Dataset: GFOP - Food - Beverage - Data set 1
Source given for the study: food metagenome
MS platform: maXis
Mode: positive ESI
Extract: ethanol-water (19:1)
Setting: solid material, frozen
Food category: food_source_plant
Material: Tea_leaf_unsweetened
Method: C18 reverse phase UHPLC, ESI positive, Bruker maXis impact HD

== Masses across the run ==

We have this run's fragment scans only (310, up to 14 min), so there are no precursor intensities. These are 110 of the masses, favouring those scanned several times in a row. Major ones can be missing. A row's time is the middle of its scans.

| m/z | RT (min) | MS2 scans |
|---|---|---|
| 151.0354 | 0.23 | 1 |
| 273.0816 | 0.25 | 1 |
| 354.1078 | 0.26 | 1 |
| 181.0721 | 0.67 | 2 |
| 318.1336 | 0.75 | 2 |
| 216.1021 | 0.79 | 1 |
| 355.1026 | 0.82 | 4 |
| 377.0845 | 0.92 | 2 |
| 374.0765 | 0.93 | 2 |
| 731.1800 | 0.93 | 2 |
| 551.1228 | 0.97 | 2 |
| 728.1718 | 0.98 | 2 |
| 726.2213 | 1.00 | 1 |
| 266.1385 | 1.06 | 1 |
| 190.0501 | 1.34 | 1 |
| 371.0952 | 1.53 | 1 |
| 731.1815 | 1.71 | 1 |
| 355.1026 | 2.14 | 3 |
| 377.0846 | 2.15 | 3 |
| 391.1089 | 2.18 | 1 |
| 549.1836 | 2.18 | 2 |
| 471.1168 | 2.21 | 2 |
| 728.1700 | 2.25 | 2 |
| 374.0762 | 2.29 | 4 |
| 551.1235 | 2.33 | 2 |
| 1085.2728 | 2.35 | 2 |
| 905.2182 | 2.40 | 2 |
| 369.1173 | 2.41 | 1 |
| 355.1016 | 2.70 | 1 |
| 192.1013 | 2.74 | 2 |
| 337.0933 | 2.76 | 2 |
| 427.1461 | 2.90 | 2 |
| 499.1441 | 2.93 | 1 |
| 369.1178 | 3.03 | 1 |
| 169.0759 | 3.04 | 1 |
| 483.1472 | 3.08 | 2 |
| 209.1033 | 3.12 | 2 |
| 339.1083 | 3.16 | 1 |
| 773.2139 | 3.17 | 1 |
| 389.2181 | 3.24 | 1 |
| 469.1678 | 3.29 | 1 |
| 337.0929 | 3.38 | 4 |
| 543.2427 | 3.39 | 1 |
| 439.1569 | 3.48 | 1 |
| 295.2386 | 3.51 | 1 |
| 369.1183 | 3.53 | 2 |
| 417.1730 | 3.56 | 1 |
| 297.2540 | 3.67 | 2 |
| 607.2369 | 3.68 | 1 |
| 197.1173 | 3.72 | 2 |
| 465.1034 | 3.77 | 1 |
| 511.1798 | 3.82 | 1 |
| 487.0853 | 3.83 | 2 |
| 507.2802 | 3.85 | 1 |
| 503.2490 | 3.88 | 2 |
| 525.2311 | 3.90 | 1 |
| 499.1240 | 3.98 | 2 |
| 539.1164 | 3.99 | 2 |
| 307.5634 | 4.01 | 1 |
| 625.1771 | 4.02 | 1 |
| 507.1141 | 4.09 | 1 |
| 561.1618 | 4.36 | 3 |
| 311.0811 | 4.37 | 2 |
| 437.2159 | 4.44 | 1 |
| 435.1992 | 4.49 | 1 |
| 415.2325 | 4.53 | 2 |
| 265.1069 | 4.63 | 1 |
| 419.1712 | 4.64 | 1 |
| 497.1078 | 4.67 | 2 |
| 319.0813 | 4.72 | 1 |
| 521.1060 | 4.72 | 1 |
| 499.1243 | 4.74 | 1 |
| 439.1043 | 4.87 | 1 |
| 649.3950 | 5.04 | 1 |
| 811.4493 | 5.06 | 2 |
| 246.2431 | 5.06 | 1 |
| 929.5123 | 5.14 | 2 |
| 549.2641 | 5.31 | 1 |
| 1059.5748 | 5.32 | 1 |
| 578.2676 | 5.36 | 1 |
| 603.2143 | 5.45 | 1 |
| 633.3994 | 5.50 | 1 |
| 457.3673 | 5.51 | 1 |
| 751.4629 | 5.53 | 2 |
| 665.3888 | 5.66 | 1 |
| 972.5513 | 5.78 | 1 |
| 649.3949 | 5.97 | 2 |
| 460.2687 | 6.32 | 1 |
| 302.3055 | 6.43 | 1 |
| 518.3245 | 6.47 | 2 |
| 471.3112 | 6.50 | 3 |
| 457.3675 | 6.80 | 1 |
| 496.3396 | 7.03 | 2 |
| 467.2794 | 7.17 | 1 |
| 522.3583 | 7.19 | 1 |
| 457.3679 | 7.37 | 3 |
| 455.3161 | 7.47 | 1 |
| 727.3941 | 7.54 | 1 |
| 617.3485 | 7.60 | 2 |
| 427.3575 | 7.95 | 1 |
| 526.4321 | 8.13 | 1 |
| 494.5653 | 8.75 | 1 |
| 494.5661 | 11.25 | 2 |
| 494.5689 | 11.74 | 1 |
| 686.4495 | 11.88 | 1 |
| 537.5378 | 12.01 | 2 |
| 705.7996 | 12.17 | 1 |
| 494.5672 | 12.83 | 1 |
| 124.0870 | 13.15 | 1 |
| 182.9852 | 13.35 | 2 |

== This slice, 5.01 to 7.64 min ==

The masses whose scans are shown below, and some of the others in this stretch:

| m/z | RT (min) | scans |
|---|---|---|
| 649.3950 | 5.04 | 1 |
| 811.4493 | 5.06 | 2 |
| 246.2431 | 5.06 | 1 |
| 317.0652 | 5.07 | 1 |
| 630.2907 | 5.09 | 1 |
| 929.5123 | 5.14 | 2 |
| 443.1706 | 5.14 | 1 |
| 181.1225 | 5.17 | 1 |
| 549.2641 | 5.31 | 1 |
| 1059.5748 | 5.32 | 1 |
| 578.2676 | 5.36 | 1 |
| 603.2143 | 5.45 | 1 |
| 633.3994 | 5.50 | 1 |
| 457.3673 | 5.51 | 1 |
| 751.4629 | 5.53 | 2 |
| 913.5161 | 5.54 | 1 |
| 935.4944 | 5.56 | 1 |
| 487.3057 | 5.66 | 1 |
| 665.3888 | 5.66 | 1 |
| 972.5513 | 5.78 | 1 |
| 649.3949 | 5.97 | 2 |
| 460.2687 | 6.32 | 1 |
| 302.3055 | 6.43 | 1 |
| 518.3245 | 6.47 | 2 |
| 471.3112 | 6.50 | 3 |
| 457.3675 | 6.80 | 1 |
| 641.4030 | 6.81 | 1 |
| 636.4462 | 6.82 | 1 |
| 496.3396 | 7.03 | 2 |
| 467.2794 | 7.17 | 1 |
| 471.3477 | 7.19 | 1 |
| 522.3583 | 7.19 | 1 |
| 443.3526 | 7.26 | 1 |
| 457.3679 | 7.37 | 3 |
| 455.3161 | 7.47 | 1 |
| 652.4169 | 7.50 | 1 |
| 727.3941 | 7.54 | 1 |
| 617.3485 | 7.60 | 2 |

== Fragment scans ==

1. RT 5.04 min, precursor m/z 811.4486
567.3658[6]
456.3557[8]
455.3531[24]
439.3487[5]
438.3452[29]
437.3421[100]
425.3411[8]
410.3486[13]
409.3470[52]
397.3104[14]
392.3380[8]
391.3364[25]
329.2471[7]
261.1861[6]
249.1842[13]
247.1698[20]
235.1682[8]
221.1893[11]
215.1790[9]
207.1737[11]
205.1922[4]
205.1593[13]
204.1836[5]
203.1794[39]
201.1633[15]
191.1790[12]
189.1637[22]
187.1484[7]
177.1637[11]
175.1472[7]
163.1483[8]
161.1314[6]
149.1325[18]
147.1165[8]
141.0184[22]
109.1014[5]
Ion C42H67O15+, likely [M+H]+ of C42H66O15; structure open.

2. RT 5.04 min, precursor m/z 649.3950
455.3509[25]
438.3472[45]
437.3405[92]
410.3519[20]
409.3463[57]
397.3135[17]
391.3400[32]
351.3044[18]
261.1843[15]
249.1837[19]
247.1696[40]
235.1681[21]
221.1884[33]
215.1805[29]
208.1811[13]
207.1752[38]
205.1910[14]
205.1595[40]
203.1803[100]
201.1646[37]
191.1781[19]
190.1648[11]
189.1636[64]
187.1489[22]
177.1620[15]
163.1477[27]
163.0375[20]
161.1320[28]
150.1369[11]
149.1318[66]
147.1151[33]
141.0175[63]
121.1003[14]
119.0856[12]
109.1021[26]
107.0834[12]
CC1(C)CCC2(C(=O)O)CCC3(C)C(=CCC4C5(C)CCC(OC6OC(C(=O)O)C(O)C(O)C6O)C(C)(CO)C5CCC43C)C2C1 or a close isomer (C36H56O10, [M+H]+).
Possible structures for C36H56O10 [M+H]+ (probability): CC1(C)CCC2(C(=O)O)CCC3(C)C(=CCC4C5(C)CCC(OC6OC(C(=O)O)C(O)C(O)C6O)C(C)(CO)C5CCC43C)C2C1 0.24 | something else 0.76

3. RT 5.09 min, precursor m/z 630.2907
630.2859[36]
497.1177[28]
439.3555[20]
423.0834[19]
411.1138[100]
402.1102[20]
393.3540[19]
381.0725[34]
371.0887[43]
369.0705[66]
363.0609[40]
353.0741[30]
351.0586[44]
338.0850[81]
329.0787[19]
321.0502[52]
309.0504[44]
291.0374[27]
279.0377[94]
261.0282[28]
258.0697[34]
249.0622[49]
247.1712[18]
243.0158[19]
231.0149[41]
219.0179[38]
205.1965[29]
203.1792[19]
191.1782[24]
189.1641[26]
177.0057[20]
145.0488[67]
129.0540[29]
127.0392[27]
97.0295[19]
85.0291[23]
Low-mass fragments fit 127.0392 C6H7O3+, 85.0291 C4H5O2+.

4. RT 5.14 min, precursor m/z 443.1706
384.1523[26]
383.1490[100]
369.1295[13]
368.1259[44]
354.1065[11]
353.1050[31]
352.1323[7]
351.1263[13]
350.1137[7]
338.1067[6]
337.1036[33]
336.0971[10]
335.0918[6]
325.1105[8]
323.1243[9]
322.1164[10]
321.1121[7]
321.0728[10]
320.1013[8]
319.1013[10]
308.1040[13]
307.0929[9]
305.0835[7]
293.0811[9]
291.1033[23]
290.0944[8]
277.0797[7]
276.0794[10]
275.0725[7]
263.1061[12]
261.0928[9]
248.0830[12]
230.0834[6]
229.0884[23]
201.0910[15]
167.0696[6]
Neutral losses: C2H4O2 to 383.1490, C6H12O6 to 263.1061.

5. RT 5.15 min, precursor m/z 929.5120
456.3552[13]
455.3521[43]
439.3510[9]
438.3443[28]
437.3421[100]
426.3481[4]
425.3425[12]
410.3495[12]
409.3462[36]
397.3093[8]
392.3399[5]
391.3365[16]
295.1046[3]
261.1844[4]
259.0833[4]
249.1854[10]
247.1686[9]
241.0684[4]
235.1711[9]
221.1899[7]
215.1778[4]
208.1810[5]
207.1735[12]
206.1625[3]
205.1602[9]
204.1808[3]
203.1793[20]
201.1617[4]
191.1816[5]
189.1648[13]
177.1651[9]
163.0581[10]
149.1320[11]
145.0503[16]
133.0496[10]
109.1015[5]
Ion C47H77O18+, likely [M+H]+ of C47H76O18; structure open.
Possible structures for C47H76O18 [M+H]+ (probability): Medicoside F, CC1(C)CCC2(C(=O)OC3OC(CO)C(O)C(O)C3O)CCC3(C)C(=CCC4C5(C)CCC(OC6OCC(O)C(O)C6OC6OC(CO)C(O)C(O)C6O)C(C)(CO)C5CCC43C)C2C1 0.04 | CC1(C)CCC2(C(=O)O)CCC3(C)C(=CCC4C5(C)CCC(OC6OCC(O)C(O)C6OC6OC(CO)C(O)C(OC7OC(CO)C(O)C(O)C7O)C6O)C(C)(CO)C5CCC43C)C2C1 0.04 | CC1(C)CCC2(C(=O)O)CCC3(C)C(=CCC4C5(C)CCC(OC6OCC(OC7OC(CO)C(OC8OC(CO)C(O)C(O)C8O)C(O)C7O)C(O)C6O)C(C)(CO)C5CCC43C)C2C1 0.04 | something else 0.88

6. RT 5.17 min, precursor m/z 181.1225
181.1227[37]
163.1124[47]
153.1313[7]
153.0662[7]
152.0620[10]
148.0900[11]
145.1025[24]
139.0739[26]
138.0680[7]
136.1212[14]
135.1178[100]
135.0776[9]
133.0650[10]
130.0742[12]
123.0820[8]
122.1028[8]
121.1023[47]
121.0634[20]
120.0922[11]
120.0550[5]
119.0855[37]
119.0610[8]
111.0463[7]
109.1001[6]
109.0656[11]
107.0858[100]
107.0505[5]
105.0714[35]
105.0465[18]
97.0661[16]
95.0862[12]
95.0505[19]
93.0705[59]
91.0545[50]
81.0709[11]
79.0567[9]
Neutral losses: H2O to 163.1124, 2 H2O to 145.1025, CH2O2 to 135.1178, C2H4O2 to 121.1023. Low-mass fragments fit 163.1124 C11H15O+, 119.0855 C9H11+, 107.0858 C8H11+, 93.0705 C7H9+, 91.0545 C7H7+.

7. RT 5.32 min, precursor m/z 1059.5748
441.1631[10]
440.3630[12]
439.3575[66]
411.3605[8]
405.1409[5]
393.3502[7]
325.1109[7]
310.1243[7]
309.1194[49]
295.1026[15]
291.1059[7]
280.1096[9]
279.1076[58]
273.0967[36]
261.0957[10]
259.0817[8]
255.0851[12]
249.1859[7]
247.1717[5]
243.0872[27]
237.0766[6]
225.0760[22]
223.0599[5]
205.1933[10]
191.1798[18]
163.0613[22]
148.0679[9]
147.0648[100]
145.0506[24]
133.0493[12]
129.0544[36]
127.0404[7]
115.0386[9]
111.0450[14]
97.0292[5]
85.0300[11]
Ion C53H87O21+, likely [M+H]+ of C53H86O21; structure open.
Possible structures for C53H86O21 [M+H]+ (probability): Pulchinenoside E2, CC1OC(OC2C(OC3CCC4(C)C(CCC5(C)C4CC=C4C6CC(C)(C)CCC6(C(=O)O)CCC45C)C3(C)C)OCC(O)C2O)C(O)C(OC2OC(CO)C(OC3OC(CO)C(O)C(O)C3O)C(O)C2O)C1O 0.12 | CC1OC(OC2C(OC3C(OC4CCC5(C)C(CCC6(C)C5CC=C5C7CC(C)(C)CCC7(C(=O)OC7OC(CO)C(O)C(O)C7O)CCC56C)C4(C)C)OCC(O)C3O)OC(CO)C(O)C2O)C(O)C(O)C1O 0.06 | something else 0.82

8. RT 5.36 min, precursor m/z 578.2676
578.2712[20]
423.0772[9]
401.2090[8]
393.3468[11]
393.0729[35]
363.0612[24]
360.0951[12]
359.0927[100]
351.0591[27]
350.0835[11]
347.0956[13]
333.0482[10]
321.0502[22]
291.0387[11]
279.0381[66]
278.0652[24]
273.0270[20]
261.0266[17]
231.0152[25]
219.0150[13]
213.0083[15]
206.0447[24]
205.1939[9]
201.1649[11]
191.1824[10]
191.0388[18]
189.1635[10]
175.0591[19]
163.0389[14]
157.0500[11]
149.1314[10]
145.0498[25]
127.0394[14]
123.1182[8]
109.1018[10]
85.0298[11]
Low-mass fragments fit 145.0498 C6H9O4+, 127.0394 C6H7O3+, 109.1018 C8H13+.

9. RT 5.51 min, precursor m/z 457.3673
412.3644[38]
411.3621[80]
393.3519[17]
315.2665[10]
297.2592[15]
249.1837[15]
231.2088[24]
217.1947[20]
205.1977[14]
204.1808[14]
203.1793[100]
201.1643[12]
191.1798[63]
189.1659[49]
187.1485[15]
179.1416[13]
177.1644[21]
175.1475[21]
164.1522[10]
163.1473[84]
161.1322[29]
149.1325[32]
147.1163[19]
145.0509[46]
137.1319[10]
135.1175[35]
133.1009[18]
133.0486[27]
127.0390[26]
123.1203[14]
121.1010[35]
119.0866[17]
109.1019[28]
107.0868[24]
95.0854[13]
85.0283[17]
Neutral losses: CH2O2 to 411.3621, CH2O2 + H2O to 393.3519. Low-mass fragments fit 161.1322 C12H17+, 149.1325 C11H17+, 145.0509 C7H5N4+, 135.1175 C10H15+, 121.1010 C9H13+.

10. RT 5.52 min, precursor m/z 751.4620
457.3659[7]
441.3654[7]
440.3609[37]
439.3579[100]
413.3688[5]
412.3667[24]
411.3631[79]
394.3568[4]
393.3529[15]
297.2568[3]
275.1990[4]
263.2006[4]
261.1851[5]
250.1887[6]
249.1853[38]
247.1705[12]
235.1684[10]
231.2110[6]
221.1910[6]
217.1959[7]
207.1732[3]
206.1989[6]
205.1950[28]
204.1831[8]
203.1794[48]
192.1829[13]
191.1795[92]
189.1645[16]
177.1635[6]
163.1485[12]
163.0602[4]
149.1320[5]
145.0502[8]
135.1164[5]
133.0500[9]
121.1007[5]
Ion C41H67O12+, likely [M+H]+ of C41H66O12; structure open.
Possible structures for C41H66O12 [M+H]+ (probability): Saponin PE, CC1(C)CCC2(C(=O)O)CCC3(C)C(=CCC4C5(C)CCC(OC6OCC(O)C(O)C6OC6OC(CO)C(O)C(O)C6O)C(C)(C)C5CCC43C)C2C1 0.15 | CC1(C)CCC2(C(=O)OC3OC(COC4OCC(O)C(O)C4O)C(O)C(O)C3O)CCC3(C)C(=CCC4C5(C)CCC(O)C(C)(C)C5CCC43C)C2C1 0.04 | CC1(C)CCC2(C(=O)O)CCC3(C)C(=CCC4C5(C)CCC(OC6OC(COC7OC(CO)C(O)C7O)C(O)C(O)C6O)C(C)(C)C5CCC43C)C2C1 0.03 | Oleanolic acid 3-[glucosyl-(1->4)-xyloside], CC1(C)CCC2(C(=O)O)CCC3(C)C(=CCC4C5(C)CCC(OC6OCC(OC7OC(CO)C(O)C(O)C7O)C(O)C6O)C(C)(C)C5CCC43C)C2C1 0.03 | something else 0.75

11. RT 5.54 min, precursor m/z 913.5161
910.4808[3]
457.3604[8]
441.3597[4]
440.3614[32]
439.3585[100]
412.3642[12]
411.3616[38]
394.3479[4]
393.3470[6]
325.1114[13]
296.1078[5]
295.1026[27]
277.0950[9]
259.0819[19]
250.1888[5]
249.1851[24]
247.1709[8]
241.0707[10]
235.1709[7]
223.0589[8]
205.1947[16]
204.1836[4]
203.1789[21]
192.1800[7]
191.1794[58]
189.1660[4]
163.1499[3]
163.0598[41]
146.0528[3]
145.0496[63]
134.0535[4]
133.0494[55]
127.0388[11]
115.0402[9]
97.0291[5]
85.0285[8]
Tentatively CC1(C)CCC2(C(=O)O)CCC3(C)C(=CCC4C5(C)CCC(OC6OCC(O)C(OC7OC(CO)C(O)C(O)C7OC7OC(CO)C(O)C(O)C7O)C6O)C(C)(C)C5CCC43C)C2C1 or a related isomer (C47H76O17, [M+H]+).

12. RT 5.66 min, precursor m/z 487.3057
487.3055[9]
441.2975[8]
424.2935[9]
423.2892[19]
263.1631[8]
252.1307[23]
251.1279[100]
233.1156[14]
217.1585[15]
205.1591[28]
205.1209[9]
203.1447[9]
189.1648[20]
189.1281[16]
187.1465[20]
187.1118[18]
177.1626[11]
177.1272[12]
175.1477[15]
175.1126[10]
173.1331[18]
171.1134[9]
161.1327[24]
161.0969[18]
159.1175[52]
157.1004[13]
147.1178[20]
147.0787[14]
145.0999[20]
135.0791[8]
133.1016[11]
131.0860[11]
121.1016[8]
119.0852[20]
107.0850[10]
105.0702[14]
Ion C29H43O6+, likely [M+H]+ of C29H42O6; structure open.

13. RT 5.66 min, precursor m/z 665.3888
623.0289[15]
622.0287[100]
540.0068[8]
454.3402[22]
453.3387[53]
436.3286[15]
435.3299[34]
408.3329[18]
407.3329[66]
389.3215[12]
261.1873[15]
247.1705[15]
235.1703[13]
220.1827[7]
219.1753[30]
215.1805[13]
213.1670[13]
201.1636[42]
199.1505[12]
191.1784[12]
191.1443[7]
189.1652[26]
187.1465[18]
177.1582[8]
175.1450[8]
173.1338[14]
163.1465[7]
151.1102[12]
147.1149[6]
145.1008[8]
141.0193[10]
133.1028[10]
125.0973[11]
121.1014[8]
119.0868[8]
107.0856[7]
Best ion formula, uncertain: C36H57O11+.

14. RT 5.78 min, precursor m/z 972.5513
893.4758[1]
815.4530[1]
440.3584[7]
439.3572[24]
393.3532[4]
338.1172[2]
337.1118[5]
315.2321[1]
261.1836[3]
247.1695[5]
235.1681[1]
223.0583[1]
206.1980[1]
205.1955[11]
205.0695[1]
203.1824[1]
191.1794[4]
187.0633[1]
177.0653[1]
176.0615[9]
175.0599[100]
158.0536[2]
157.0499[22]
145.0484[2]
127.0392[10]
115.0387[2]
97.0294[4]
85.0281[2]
Tentatively CC(=O)OC1C(OC2CCC3(C)C(CCC4(C)C3CC=C3C5CC(C)(C)CCC5(C(=O)OC5OC(CO)C(O)C(O)C5O)CCC34C)C2(C)C)OCC(O)C1OC1OC(CO)C(O)C(O)C1O or a related isomer (C49H78O18, [M+NH4]+).
Possible structures for C49H78O18 [M+NH4]+ (probability): CC(=O)OC1C(OC2CCC3(C)C(CCC4(C)C3CC=C3C5CC(C)(C)CCC5(C(=O)OC5OC(CO)C(O)C(O)C5O)CCC34C)C2(C)C)OCC(O)C1OC1OC(CO)C(O)C(O)C1O 0.19 | something else 0.81

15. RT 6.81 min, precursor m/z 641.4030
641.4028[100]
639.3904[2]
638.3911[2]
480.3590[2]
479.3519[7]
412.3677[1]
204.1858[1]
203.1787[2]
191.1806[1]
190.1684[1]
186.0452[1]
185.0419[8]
Ion C36H58NaO8+, likely [M+Na]+ of C36H58O8; structure open.
Possible structures for C36H58O8 [M+Na]+ (probability): CC1(C)CCC2(C(=O)OC3OC(CO)C(O)C(O)C3O)CCC3(C)C(=CCC4C5(C)CCC(O)C(C)(C)C5CCC43C)C2C1 0.08 | Clavaric acid, CC(CCC(O)C(C)(C)O)C1CCC2(C)C3=C(CCC12C)C1(C)CC(OC(=O)CC(C)(O)CC(=O)O)C(=O)C(C)(C)C1CC3 0.06 | CC1CCC2(C(=O)OC3OC(CO)C(O)C(O)C3O)CCC3(C)C(=CCC4C5(C)CCCC(C)(C)C5CCC43C)C2C1(C)O 0.03 | something else 0.83

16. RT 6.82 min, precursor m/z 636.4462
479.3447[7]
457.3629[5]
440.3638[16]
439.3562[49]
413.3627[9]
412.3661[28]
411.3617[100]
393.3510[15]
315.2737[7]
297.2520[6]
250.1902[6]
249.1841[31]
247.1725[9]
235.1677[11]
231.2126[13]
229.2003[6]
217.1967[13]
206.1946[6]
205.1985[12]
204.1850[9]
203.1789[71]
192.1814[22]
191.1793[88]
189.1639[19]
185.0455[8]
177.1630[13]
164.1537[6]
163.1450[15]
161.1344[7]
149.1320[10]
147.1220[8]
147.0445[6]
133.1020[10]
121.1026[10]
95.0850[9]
Appears at about the same time as scan 15, and together they fit one molecule, C36H58O8, as [M+Na]+ there and [M+NH4]+ here. CC1(C)CCC2(C(=O)OC3OC(CO)C(O)C(O)C3O)CCC3(C)C(=CCC4C5(C)CCC(O)C(C)(C)C5CCC43C)C2C1 or a close isomer (C36H58O8, [M+NH4]+).

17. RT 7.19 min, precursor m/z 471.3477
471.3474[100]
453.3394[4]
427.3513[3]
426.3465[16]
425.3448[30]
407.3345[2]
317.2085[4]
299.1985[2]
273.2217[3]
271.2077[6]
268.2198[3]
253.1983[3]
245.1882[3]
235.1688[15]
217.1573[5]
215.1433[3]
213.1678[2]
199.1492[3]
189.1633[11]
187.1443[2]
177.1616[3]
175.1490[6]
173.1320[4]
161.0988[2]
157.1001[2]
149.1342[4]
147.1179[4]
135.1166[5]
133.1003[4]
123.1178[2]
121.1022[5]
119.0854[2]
Best ion formula, uncertain: C30H47O4+. A better scan would help confirm this.

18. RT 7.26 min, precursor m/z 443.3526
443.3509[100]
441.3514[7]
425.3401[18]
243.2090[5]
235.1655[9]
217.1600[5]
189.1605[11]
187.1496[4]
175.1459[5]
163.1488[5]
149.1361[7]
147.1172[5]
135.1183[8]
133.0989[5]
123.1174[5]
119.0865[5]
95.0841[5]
Ion C29H47O3+, likely [M+H]+ of C29H46O3; structure open.

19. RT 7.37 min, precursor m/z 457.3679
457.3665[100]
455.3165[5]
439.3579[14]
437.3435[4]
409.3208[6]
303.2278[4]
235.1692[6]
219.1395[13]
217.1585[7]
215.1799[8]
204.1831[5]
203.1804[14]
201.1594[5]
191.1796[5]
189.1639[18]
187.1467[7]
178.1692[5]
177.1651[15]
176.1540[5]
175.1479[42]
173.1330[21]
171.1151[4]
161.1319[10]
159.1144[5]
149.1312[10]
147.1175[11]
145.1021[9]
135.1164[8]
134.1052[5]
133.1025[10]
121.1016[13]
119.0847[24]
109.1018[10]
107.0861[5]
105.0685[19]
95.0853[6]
Ion C30H49O3+, likely [M+H]+ of C30H48O3; structure open. Class: Prenol lipids.

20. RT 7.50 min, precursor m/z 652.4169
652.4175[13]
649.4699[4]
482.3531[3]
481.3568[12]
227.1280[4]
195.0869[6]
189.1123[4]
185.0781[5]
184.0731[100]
Ion C32H63NO10P+, likely [M+H]+ of C32H62NO10P; structure open. Class: Glycerophospholipids.

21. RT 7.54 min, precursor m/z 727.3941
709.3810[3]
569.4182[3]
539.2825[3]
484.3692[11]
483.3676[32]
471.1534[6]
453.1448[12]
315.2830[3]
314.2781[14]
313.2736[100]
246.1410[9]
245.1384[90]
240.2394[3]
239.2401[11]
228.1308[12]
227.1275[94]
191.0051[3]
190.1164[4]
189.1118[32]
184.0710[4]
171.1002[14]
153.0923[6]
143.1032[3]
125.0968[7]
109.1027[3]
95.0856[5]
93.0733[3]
A weak lead: SQDG 25:1;O2, C34H62O14S, [M+H]+.

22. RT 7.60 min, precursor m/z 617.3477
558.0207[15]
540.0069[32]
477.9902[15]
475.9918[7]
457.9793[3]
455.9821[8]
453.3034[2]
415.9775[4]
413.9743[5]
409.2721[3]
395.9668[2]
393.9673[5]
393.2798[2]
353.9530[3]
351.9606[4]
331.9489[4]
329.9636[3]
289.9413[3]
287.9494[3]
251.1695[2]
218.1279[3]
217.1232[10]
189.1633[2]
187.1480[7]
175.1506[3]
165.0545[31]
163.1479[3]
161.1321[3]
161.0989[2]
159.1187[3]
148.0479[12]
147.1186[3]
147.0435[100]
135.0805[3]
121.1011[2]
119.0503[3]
Ion C38H49O7+, likely [M+H]+ of C38H48O7; structure open.

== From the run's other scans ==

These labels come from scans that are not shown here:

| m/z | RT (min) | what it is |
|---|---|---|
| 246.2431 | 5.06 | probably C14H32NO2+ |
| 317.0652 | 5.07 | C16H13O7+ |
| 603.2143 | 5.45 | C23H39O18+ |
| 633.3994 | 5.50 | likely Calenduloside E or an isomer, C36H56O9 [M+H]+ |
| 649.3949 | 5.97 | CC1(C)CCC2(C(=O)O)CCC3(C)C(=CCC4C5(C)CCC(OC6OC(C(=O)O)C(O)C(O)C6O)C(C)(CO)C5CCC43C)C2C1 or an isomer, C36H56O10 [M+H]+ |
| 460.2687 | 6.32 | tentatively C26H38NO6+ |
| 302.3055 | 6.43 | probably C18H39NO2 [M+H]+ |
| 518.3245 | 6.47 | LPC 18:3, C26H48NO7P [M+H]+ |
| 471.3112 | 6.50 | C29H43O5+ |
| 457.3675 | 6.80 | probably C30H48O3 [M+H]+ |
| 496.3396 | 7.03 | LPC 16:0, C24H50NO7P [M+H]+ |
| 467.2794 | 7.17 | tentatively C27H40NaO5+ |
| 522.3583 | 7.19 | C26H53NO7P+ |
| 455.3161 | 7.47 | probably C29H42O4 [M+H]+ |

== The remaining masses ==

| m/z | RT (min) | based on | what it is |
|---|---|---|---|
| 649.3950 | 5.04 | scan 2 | CC1(C)CCC2(C(=O)O)CCC3(C)C(=CCC4C5(C)CCC(OC6OC(C(=O)O)C(O)C(O)C6O)C(C)(CO)C5CCC43C)C2C1 or an isomer, C36H56O10 [M+H]+ |
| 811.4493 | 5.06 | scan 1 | probably C42H66O15 [M+H]+ |
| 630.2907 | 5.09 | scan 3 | unknown |
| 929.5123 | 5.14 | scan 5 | probably C47H76O18 [M+H]+ |
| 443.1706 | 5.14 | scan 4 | unknown |
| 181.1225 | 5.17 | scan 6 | unknown |
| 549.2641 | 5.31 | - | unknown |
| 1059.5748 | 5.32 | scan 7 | probably C53H86O21 [M+H]+ |
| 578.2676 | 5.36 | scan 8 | unknown |
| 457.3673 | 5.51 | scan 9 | unknown |
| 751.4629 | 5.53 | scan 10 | probably C41H66O12 [M+H]+ |
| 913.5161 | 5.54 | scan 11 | tentatively CC1(C)CCC2(C(=O)O)CCC3(C)C(=CCC4C5(C)CCC(OC6OCC(O)C(OC7OC(CO)C(O)C(O)C7OC7OC(CO)C(O)C(O)C7O)C6O)C(C)(C)C5CCC43C)C2C1 or an isomer, C47H76O17 [M+H]+ |
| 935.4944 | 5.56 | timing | probably [M+Na]+ of the molecule that gives 913.5161 (C47H76O17) |
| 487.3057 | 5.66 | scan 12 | probably C29H42O6 [M+H]+ |
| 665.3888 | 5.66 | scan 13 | tentatively C36H57O11+ |
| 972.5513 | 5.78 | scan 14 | tentatively CC(=O)OC1C(OC2CCC3(C)C(CCC4(C)C3CC=C3C5CC(C)(C)CCC5(C(=O)OC5OC(CO)C(O)C(O)C5O)CCC34C)C2(C)C)OCC(O)C1OC1OC(CO)C(O)C(O)C1O or an isomer, C49H78O18 [M+NH4]+ |
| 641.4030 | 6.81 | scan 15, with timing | probably [M+Na]+ of the molecule that gives 636.4462 (C36H58O8) |
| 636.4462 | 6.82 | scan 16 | CC1(C)CCC2(C(=O)OC3OC(CO)C(O)C(O)C3O)CCC3(C)C(=CCC4C5(C)CCC(O)C(C)(C)C5CCC43C)C2C1 or an isomer, C36H58O8 [M+NH4]+ |
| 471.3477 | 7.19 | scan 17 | tentatively C30H47O4+ |
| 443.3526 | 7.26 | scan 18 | probably C29H46O3 [M+H]+ |
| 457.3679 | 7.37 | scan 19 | probably C30H48O3 [M+H]+ |
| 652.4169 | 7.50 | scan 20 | probably C32H62NO10P [M+H]+ |
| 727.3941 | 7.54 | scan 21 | tentatively SQDG 25:1;O2, C34H62O14S [M+H]+ |
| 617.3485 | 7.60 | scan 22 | probably C38H48O7 [M+H]+ |

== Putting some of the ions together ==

- At 5.54 min, 2 masses probably come from one molecule, tentatively CC1(C)CCC2(C(=O)O)CCC3(C)C(=CCC4C5(C)CCC(OC6OCC(O)C(OC7OC(CO)C(O)C(O)C7OC7OC(CO)C(O)C(O)C7O)C6O)C(C)(C)C5CCC43C)C2C1 or an isomer (C47H76O17): 913.5161 [M+H]+ and 935.4944 [M+Na]+.
- At 6.82 min, 2 masses probably come from one molecule, CC1(C)CCC2(C(=O)OC3OC(CO)C(O)C(O)C3O)CCC3(C)C(=CCC4C5(C)CCC(O)C(C)(C)C5CCC43C)C2C1 or an isomer (C36H58O8): 636.4462 [M+NH4]+ and 641.4030 [M+Na]+.